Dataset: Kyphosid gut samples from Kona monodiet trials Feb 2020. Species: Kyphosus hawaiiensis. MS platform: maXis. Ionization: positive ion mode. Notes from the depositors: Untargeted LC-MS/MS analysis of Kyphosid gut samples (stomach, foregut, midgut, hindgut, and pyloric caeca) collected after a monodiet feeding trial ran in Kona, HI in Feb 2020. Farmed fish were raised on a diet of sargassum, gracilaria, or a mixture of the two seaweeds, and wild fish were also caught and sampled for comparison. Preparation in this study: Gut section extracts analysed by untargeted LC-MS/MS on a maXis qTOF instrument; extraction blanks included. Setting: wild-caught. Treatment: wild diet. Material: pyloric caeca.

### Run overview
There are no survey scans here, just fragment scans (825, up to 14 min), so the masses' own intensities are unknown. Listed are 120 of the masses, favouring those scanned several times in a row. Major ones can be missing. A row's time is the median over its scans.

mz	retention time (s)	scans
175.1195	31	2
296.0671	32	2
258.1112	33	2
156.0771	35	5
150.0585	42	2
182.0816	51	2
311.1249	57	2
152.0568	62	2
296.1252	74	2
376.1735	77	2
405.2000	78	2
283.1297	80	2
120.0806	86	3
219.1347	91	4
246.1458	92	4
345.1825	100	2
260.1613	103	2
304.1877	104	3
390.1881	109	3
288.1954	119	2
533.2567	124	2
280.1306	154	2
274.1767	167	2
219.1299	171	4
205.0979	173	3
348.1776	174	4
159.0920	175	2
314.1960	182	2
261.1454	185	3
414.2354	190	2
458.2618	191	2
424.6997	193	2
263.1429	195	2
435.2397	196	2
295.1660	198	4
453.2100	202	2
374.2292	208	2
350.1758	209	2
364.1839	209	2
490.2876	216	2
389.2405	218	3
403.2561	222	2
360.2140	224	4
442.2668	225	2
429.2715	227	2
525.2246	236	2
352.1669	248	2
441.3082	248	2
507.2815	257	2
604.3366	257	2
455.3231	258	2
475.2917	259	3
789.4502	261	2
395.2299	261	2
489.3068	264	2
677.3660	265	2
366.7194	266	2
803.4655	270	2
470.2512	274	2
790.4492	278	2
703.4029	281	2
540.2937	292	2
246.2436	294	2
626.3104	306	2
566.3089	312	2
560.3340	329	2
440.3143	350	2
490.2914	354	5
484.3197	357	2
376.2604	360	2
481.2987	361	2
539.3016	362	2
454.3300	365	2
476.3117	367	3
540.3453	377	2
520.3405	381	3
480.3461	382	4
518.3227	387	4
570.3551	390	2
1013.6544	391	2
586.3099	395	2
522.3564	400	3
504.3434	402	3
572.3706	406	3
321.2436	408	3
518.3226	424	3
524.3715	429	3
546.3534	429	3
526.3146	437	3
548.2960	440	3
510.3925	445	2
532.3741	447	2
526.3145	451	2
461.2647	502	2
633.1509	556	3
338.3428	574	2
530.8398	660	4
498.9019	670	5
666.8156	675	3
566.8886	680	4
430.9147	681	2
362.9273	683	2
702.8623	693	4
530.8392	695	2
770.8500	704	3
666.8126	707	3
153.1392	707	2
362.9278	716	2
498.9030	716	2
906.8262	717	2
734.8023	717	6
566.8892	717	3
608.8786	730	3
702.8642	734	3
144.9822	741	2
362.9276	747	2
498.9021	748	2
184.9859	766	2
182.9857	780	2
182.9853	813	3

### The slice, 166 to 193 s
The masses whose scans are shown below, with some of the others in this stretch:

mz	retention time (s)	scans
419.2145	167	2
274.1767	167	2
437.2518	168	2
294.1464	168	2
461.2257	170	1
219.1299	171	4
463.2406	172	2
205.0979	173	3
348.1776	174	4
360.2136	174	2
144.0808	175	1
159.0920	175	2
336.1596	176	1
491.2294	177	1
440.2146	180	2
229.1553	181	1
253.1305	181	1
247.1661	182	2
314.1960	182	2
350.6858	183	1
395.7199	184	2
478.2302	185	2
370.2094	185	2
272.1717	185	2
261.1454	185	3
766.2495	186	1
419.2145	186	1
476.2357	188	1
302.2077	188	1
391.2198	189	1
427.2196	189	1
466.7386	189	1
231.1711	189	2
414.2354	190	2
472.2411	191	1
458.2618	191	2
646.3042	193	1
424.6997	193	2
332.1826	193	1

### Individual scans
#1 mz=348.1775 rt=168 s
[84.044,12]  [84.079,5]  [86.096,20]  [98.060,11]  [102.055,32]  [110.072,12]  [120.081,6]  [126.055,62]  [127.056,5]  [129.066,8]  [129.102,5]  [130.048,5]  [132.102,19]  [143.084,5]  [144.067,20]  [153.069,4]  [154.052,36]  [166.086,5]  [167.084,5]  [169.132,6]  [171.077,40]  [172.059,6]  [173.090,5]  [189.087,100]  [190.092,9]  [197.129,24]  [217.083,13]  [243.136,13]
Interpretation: Ion C14H26N3O7+, likely [M+H]+ of C14H25N3O7; structure open.
Structure candidates for C14H25N3O7 [M+H]+, most likely first: Ser-Glu-Leu, CC(C)CC(NC(=O)C(CCC(=O)O)NC(=O)C(N)CO)C(=O)O, p=12%; Ser-Glu-Ile, CCC(C)C(NC(=O)C(CCC(=O)O)NC(=O)C(N)CO)C(=O)O, p=10%; other, p=78%
Peak assignments: 84.044 = C4H6NO+; 86.096 = C5H12N+; 98.060 = C5H8NO+; 102.055 = C4H8NO2+; 110.072 = C5H8N3+; 120.081 = C8H10N+; 126.055 = C6H8NO2+; 129.066 = C5H9N2O2+; 129.102 = C6H13N2O+; 132.102 = C6H14NO2+; 144.067 = C9H8N2+•; 154.052 = C10H6N2+•; 166.086 = C9H12NO2+ (loss of C5H14N2O5); 169.132 = C9H17N2O+ (loss of C5H9NO6); 171.077 = C7H11N2O3+ (loss of C7H15NO4); 172.059 = C7H10NO4+ (loss of C7H16N2O3); 189.087 = C7H13N2O4+ (loss of C7H13NO3); 197.129 = C10H17N2O2+ (loss of C4H9NO5); 217.083 = C11H11N3O2+•

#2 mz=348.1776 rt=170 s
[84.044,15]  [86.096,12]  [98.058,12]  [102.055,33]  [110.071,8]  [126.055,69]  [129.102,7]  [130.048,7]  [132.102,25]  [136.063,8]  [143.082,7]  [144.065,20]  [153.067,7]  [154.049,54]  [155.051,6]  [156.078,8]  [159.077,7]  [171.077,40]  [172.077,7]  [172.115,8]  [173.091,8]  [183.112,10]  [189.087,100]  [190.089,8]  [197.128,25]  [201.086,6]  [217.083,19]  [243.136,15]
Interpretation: Ion C14H26N3O7+, likely [M+H]+ of C14H25N3O7; structure open.
Structure candidates for C14H25N3O7 [M+H]+, most likely first: Ser-Glu-Leu, CC(C)CC(NC(=O)C(CCC(=O)O)NC(=O)C(N)CO)C(=O)O, p=12%; Ser-Glu-Ile, CCC(C)C(NC(=O)C(CCC(=O)O)NC(=O)C(N)CO)C(=O)O, p=10%; other, p=78%
Peak assignments: 84.044 = C4H6NO+; 86.096 = C5H12N+; 102.055 = C4H8NO2+; 110.071 = C5H8N3+; 126.055 = C6H8NO2+; 129.102 = C6H13N2O+; 132.102 = C6H14NO2+; 143.082 = C6H11N2O2+; 144.065 = C6H10NO3+; 154.049 = C7H8NO3+ (loss of C7H18N2O4); 173.091 = C7H13N2O3+ (loss of C7H13NO4); 183.112 = C9H15N2O2+ (loss of C5H11NO5); 189.087 = C7H13N2O4+ (loss of C7H13NO3); 197.128 = C10H17N2O2+ (loss of C4H9NO5); 201.086 = C8H13N2O4+ (loss of C6H13NO3); 217.083 = C11H11N3O2+•

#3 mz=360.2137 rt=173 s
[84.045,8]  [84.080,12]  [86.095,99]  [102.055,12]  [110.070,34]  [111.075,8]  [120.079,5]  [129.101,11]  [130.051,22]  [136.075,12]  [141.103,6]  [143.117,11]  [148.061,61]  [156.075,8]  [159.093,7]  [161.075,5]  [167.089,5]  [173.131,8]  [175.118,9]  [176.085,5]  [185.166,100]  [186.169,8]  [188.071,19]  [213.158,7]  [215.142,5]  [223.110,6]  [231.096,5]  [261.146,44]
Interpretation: By mass alone: 102.055 C4H8NO2+, 86.095 C5H12N+, 84.045 C4H6NO+.

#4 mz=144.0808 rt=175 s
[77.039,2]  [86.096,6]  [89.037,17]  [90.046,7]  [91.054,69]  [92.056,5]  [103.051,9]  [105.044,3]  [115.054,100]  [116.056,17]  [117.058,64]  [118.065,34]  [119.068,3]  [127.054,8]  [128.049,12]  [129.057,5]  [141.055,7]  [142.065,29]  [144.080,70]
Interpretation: The ion is C10H10N+. Likely class: Indoles and derivatives. Possibly formed in the source.
Peak assignments: 91.054 = C7H7+ (loss of C3H3N); 115.054 = C9H7+ (loss of CH3N); 117.058 = C8H7N+•; 118.065 = C8H8N+ (loss of C2H2); 127.054 = C10H7+ (loss of NH3); 128.049 = C9H6N+ (loss of CH4); 144.080 = C10H10N+ (precursor)

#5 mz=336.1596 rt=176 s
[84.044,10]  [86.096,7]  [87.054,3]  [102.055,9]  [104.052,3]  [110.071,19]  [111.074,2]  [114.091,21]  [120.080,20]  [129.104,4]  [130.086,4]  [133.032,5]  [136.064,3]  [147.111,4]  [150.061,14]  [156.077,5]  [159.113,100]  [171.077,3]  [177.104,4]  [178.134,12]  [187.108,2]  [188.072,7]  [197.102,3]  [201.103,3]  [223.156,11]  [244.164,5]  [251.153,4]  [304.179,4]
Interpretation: By mass alone: 120.080 C8H10N+, 102.055 C4H8NO2+, 86.096 C5H12N+, 84.044 C4H6NO+. Formula candidates: C13H26N3O5S+ 0.12. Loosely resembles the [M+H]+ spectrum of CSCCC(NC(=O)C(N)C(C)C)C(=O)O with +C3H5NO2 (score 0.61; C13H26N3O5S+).

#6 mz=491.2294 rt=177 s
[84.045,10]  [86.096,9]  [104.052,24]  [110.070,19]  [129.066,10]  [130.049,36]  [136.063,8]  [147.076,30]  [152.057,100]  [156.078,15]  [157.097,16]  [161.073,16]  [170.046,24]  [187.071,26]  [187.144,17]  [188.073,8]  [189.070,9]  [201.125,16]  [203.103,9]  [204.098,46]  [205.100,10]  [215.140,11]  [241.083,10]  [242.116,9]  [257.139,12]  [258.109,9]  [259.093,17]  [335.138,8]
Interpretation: Tentative composition C19H35N6O7S+.
Structure candidates for C19H34N6O7S [M+H]+, most likely first: CSCCC(NC(=O)CNC(=O)C(N)C(C)C)C(=O)NCC(=O)NC(CCC(N)=O)C(=O)O, p=40%; other, p=60%
Peak assignments: 84.045 = C4H6NO+; 86.096 = C5H12N+; 104.052 = C4H10NS+; 110.070 = C5H8N3+; 129.066 = C5H9N2O2+; 130.049 = C5H8NO3+; 147.076 = C5H11N2O3+; 152.057 = C5H6N5O+; 157.097 = C7H13N2O2+; 161.073 = C6H13N2OS+; 187.144 = C9H19N2O2+; 201.125 = C12H15N3+•; 203.103 = C9H11N6+; 215.140 = C10H19N2O3+; 241.083 = C11H9N6O+; 258.109 = C10H16N3O5+; 335.138 = C12H23N4O5S+ (loss of C7H12N2O2)

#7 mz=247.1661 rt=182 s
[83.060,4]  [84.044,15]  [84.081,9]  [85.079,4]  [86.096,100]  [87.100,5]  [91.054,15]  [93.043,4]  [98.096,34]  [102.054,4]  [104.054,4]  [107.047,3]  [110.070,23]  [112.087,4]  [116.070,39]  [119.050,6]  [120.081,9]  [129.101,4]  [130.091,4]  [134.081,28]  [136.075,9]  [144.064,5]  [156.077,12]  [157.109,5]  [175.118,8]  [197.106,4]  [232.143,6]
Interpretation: Ion C11H23N2O4+, likely [M+H]+ of C11H22N2O4; structure open. Likely class: Carboxylic acids and derivatives.
Peak assignments: 84.044 = C4H6NO+ (loss of C7H17NO3); 84.081 = C5H10N+ (loss of C6H13NO4); 86.096 = C5H12N+ (loss of C6H11NO4); 91.054 = C7H7+; 98.096 = C6H12N+ (loss of C5H11NO4); 116.070 = C5H10NO2+ (loss of C6H13NO2); 119.050 = C8H7O+; 120.081 = C8H10N+; 129.101 = C6H13N2O+ (loss of C5H10O3); 134.081 = C5H12NO3+ (loss of C6H11NO); 136.075 = C8H10NO+; 144.064 = C6H10NO3+ (loss of C5H13NO)

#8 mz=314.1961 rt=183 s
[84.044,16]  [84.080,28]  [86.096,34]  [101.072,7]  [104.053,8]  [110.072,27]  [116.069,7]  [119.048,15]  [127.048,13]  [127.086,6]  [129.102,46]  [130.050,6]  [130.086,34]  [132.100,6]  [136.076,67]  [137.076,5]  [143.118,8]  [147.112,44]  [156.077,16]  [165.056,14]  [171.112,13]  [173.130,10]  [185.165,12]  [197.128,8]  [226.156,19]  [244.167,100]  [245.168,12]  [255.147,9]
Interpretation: By mass alone: 147.112 C6H15N2O2+, 143.118 C7H15N2O+, 136.076 C8H10NO+, 130.050 C5H8NO3+, 116.069 C5H10NO2+, 86.096 C5H12N+, 84.080 C5H10N+, 84.044 C4H6NO+.

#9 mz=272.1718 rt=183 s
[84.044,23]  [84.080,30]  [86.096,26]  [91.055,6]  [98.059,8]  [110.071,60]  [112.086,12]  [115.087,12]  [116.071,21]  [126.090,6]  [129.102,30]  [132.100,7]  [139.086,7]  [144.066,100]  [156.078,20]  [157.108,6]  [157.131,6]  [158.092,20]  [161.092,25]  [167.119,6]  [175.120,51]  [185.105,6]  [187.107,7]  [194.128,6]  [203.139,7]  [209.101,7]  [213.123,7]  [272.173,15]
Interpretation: Tentative composition C11H22N5O3+.
Peak assignments: 84.044 = C4H6NO+ (loss of C7H16N4O2); 84.080 = C5H10N+ (loss of C6H12N4O3); 86.096 = C5H12N+ (loss of C6H10N4O3); 98.059 = C5H8NO+ (loss of C6H14N4O2); 110.071 = C5H8N3+ (loss of C6H14N2O3); 112.086 = C5H10N3+ (loss of C6H12N2O3); 115.087 = C5H11N2O+ (loss of C6H11N3O2); 116.071 = C5H10NO2+ (loss of C6H12N4O); 126.090 = C7H12NO+ (loss of C4H10N4O2); 129.102 = C6H13N2O+ (loss of C5H9N3O2); 139.086 = C7H11N2O+ (loss of C4H11N3O2); 144.066 = C6H10NO3+ (loss of C5H12N4); 157.108 = C6H13N4O+ (loss of C5H9NO2); 158.092 = C6H12N3O2+ (loss of C5H10N2O); 161.092 = C6H13N2O3+ (loss of C5H9N3); 187.107 = C8H15N2O3+ (loss of C3H7N3); 194.128 = C10H16N3O+ (loss of CH6N2O2); 203.139 = C9H19N2O3+ (loss of C2H3N3); 213.123 = C10H17N2O3+ (loss of CH5N3); 272.173 = C11H22N5O3+ (precursor)

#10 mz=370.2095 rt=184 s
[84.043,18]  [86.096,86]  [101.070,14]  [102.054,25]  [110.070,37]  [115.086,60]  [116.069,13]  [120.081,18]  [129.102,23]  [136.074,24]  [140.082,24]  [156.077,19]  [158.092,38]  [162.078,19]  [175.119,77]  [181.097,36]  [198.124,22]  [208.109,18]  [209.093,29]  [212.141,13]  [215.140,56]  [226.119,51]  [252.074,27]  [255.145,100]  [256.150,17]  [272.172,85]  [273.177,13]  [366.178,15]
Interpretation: By mass alone: 129.102 C6H13N2O+, 120.081 C8H10N+, 115.086 C5H11N2O+, 110.070 C5H8N3+, 102.054 C4H8NO2+, 101.070 C4H9N2O+, 86.096 C5H12N+. Formula candidates: C16H28N5O5+ 0.15.

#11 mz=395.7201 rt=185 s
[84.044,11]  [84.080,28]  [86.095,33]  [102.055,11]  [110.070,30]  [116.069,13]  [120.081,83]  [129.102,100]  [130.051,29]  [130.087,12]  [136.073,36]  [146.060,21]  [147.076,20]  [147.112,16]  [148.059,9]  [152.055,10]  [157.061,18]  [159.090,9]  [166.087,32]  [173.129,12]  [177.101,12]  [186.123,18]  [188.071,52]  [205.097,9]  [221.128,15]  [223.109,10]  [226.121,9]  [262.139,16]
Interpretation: By mass alone: 166.087 C9H12NO2+, 147.112 C6H15N2O2+, 147.076 C5H11N2O3+, 130.087 C6H12NO2+, 129.102 C6H13N2O+, 120.081 C8H10N+, 110.070 C5H8N3+, 102.055 C4H8NO2+, 86.095 C5H12N+, 84.080 C5H10N+, 84.044 C4H6NO+.

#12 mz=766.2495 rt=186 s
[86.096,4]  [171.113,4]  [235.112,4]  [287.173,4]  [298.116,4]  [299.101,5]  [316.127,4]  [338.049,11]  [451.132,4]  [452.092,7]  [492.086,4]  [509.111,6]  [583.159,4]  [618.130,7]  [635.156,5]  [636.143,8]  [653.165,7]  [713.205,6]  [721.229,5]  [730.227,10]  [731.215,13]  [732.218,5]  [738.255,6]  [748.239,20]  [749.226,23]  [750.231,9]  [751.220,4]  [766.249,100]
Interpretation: Precursor loses 2 H2O to 730.227. By mass alone: 86.096 C5H12N+.

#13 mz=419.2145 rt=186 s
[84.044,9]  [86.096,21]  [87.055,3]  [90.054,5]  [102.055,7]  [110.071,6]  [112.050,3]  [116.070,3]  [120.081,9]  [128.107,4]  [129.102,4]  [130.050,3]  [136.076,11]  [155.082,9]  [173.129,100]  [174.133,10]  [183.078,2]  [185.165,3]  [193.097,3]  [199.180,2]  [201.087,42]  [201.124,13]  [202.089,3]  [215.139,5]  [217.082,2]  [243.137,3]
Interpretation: Ion C17H31N4O8+, likely [M+H]+ of C17H30N4O8; structure open. Likely class: Polypeptides.
Peak assignments: 84.044 = C4H6NO+; 86.096 = C5H12N+; 90.054 = C3H8NO2+; 102.055 = C4H8NO2+; 110.071 = C5H8N3+; 120.081 = C8H10N+; 136.076 = C8H10NO+; 173.129 = C8H17N2O2+; 201.087 = C8H13N2O4+; 201.124 = C9H17N2O3+; 215.139 = C10H19N2O3+

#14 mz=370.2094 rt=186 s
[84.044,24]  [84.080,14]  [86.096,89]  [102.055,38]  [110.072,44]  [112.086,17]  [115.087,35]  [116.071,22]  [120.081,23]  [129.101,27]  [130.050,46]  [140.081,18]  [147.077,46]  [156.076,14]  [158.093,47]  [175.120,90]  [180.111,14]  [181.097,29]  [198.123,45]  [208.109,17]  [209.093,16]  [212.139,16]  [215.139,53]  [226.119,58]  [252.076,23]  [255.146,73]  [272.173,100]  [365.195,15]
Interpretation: By mass alone: 130.050 C5H8NO3+, 120.081 C8H10N+, 116.071 C5H10NO2+, 115.087 C5H11N2O+, 112.086 C5H10N3+, 102.055 C4H8NO2+, 86.096 C5H12N+, 84.080 C5H10N+, 84.044 C4H6NO+. Formula candidates: C16H28N5O5+ 0.11.

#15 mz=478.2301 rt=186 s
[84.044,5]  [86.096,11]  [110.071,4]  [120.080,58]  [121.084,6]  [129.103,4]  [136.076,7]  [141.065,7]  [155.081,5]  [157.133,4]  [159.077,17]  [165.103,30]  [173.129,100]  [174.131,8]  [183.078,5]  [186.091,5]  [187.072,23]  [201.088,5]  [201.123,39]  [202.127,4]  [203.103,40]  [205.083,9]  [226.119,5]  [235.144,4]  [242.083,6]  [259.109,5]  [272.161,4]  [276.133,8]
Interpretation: Ion C22H32N5O7+, likely [M+H]+ of C22H31N5O7; structure open. A better scan would help confirm this.
Structure candidates for C22H31N5O7 [M+H]+, most likely first: NC(=O)CCC(NC(=O)C(N)Cc1ccccc1)C(=O)N1CCCC1C(=O)NC(CO)C(=O)O (in silico), p=18%; other, p=82%
Peak assignments: 84.044 = C4H6NO+; 86.096 = C5H12N+; 110.071 = C5H8N3+; 120.080 = C8H10N+; 136.076 = C8H10NO+; 141.065 = C6H9N2O2+; 155.081 = C7H11N2O2+; 165.103 = C9H13N2O+; 173.129 = C8H17N2O2+; 186.091 = C12H12NO+; 187.072 = C7H11N2O4+; 201.123 = C9H17N2O3+; 203.103 = C8H15N2O4+; 276.133 = C14H18N3O3+

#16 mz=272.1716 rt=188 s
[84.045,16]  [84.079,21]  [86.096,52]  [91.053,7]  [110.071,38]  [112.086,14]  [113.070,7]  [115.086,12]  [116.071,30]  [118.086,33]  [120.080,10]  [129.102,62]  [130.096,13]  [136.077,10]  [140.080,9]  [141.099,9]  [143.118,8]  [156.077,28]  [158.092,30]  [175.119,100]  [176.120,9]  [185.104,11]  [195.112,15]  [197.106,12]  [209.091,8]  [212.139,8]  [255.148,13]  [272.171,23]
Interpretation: Tentative composition C11H22N5O3+.
Peak assignments: 84.045 = C4H6NO+ (loss of C7H16N4O2); 86.096 = C5H12N+ (loss of C6H10N4O3); 91.053 = C7H7+ (loss of C4H15N5O3); 110.071 = C5H8N3+ (loss of C6H14N2O3); 112.086 = C5H10N3+ (loss of C6H12N2O3); 113.070 = C5H9N2O+ (loss of C6H13N3O2); 115.086 = C5H11N2O+ (loss of C6H11N3O2); 116.071 = C5H10NO2+ (loss of C6H12N4O); 118.086 = C5H12NO2+ (loss of C6H10N4O); 120.080 = C8H10N+ (loss of C3H12N4O3); 129.102 = C6H13N2O+ (loss of C5H9N3O2); 130.096 = C5H12N3O+ (loss of C6H10N2O2); 143.118 = C7H15N2O+ (loss of C4H7N3O2); 156.077 = C6H10N3O2+ (loss of C5H12N2O); 158.092 = C6H12N3O2+ (loss of C5H10N2O); 175.119 = C6H15N4O2+ (loss of C5H7NO); 195.112 = C10H15N2O2+ (loss of CH7N3O); 212.139 = C10H18N3O2+ (loss of CH4N2O); 272.171 = C11H22N5O3+ (precursor)

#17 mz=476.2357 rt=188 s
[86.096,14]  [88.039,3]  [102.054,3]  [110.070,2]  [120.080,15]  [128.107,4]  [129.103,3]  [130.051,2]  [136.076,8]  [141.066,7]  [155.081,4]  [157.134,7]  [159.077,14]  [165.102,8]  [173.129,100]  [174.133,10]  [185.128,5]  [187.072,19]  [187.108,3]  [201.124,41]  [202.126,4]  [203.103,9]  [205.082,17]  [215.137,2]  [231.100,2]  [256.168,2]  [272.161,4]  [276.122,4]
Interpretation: By mass alone: 141.066 C6H9N2O2+, 136.076 C8H10NO+, 120.080 C8H10N+, 86.096 C5H12N+.

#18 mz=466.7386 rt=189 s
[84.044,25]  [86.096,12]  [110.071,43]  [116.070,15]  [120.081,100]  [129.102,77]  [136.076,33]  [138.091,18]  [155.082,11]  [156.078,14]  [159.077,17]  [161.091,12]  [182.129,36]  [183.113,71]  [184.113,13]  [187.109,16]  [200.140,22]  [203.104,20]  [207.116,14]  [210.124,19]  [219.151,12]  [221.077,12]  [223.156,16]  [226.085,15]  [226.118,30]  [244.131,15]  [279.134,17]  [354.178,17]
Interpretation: By mass alone: 138.091 C8H12NO+, 136.076 C8H10NO+, 129.102 C6H13N2O+, 120.081 C8H10N+, 116.070 C5H10NO2+, 86.096 C5H12N+, 84.044 C4H6NO+.

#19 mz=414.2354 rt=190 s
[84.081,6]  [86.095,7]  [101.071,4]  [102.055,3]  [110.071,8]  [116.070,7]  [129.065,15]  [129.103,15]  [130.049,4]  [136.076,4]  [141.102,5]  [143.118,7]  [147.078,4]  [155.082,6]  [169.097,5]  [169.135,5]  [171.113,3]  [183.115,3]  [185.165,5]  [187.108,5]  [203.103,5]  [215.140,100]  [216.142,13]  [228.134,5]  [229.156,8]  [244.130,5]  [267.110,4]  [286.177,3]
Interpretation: Ion C18H32N5O6+, likely [M+H]+ of C18H31N5O6; structure open.
Structure candidates for C18H31N5O6 [M+H]+, most likely first: CC(NC(=O)C(N)CCC(N)=O)C(=O)N1CCCC1C(=O)NC(C(=O)O)C(C)C (in silico), p=8%; CC(N)C(=O)NC(CCC(N)=O)C(=O)N1CCCC1C(=O)NC(C(=O)O)C(C)C (in silico), p=6%; other, p=86%
Peak assignments: 84.081 = C5H10N+; 86.095 = C5H12N+; 101.071 = C4H9N2O+; 110.071 = C5H8N3+; 116.070 = C5H10NO2+; 129.065 = C5H9N2O2+; 129.103 = C6H13N2O+; 130.049 = C5H8NO3+; 136.076 = C8H10NO+; 141.102 = C7H13N2O+; 143.118 = C7H15N2O+; 155.082 = C7H11N2O2+; 169.097 = C8H13N2O2+; 185.165 = C10H21N2O+; 187.108 = C8H15N2O3+; 203.103 = C8H15N2O4+; 215.140 = C10H19N2O3+ (loss of C8H13N3O3); 228.134 = C10H18N3O3+ (loss of C8H14N2O3); 229.156 = C11H21N2O3+ (loss of C7H11N3O3)

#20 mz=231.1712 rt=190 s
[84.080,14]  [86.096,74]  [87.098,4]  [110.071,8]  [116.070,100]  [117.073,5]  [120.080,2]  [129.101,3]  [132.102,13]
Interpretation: Ion C11H23N2O3+, likely [M+H]+ of C11H22N2O3; structure open. Likely class: Carboxylic acids and derivatives.
Peak assignments: 84.080 = C5H10N+ (loss of C6H13NO3); 86.096 = C5H12N+ (loss of C6H11NO3); 116.070 = C5H10NO2+ (loss of C6H13NO); 132.102 = C6H14NO2+ (loss of C5H9NO)

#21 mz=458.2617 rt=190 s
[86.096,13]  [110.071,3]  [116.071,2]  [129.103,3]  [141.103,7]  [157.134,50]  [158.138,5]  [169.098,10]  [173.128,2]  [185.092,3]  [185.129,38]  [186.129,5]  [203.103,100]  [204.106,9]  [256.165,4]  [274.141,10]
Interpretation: Ion C20H36N5O7+, likely [M+H]+ of C20H35N5O7; structure open. Likely class: Polypeptides.
Structure candidates for C20H35N5O7 [M+H]+, most likely first: CC(C)CC(NC(=O)C(C)N)C(=O)NC(C)C(=O)N1CCCC1C(=O)NC(CO)C(=O)O (in silico), p=12%; CCC(C)C(NC(=O)C(C)N)C(=O)NC(C)C(=O)N1CCCC1C(=O)NC(CO)C(=O)O (in silico), p=4%; other, p=84%
Peak assignments: 86.096 = C5H12N+; 141.103 = C7H13N2O+; 157.134 = C8H17N2O+; 185.129 = C9H17N2O2+; 203.103 = C8H15N2O4+

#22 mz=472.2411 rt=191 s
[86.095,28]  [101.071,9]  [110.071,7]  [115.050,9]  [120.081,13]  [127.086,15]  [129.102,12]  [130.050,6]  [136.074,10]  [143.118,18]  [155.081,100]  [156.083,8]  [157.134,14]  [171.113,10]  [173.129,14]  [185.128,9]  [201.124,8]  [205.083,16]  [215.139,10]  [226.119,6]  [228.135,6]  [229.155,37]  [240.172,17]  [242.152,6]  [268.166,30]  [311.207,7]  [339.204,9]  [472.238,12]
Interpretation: Ion C20H34N5O8+, likely [M+H]+ of C20H33N5O8; structure open. Likely class: Polypeptides.
Peak assignments: 86.095 = C5H12N+; 101.071 = C4H9N2O+; 110.071 = C5H8N3+; 115.050 = C4H7N2O2+; 120.081 = C8H10N+; 127.086 = C6H11N2O+; 129.102 = C6H13N2O+; 130.050 = C5H8NO3+; 136.074 = C6H8N4+•; 143.118 = C7H15N2O+; 155.081 = C7H11N2O2+; 157.134 = C8H17N2O+; 171.113 = C8H15N2O2+; 173.129 = C8H17N2O2+; 185.128 = C9H17N2O2+; 205.083 = C10H11N3O2+•; 215.139 = C10H19N2O3+; 226.119 = C10H16N3O3+; 229.155 = C11H21N2O3+; 268.166 = C13H22N3O3+; 472.238 = C20H34N5O8+ (precursor)

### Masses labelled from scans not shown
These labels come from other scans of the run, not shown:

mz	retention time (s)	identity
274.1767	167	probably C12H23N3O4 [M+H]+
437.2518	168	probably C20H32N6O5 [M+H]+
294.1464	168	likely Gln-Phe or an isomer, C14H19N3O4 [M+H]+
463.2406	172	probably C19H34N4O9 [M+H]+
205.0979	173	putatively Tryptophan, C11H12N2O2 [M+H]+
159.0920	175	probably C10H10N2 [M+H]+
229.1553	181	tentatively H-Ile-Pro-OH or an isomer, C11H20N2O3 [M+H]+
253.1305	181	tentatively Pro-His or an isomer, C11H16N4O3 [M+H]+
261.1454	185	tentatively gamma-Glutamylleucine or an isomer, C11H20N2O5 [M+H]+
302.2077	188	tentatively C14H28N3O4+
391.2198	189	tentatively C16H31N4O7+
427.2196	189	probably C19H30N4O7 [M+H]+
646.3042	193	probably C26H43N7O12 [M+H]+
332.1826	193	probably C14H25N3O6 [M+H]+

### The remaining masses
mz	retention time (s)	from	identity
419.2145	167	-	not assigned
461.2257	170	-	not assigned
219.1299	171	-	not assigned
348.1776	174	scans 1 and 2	probably C14H25N3O7 [M+H]+
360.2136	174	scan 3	not assigned
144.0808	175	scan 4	C10H10N+
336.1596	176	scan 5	not assigned
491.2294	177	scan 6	tentatively C19H35N6O7S+
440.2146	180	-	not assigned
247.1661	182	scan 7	probably C11H22N2O4 [M+H]+
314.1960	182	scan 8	not assigned
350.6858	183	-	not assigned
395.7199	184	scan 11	not assigned
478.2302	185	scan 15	probably C22H31N5O7 [M+H]+
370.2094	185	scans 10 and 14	not assigned
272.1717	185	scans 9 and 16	tentatively C11H22N5O3+
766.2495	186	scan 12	not assigned
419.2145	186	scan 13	probably C17H30N4O8 [M+H]+
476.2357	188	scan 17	not assigned
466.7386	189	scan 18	not assigned
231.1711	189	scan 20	probably C11H22N2O3 [M+H]+
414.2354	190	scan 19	probably C18H31N5O6 [M+H]+
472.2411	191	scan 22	probably C20H33N5O8 [M+H]+
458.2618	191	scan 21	probably C20H35N5O7 [M+H]+
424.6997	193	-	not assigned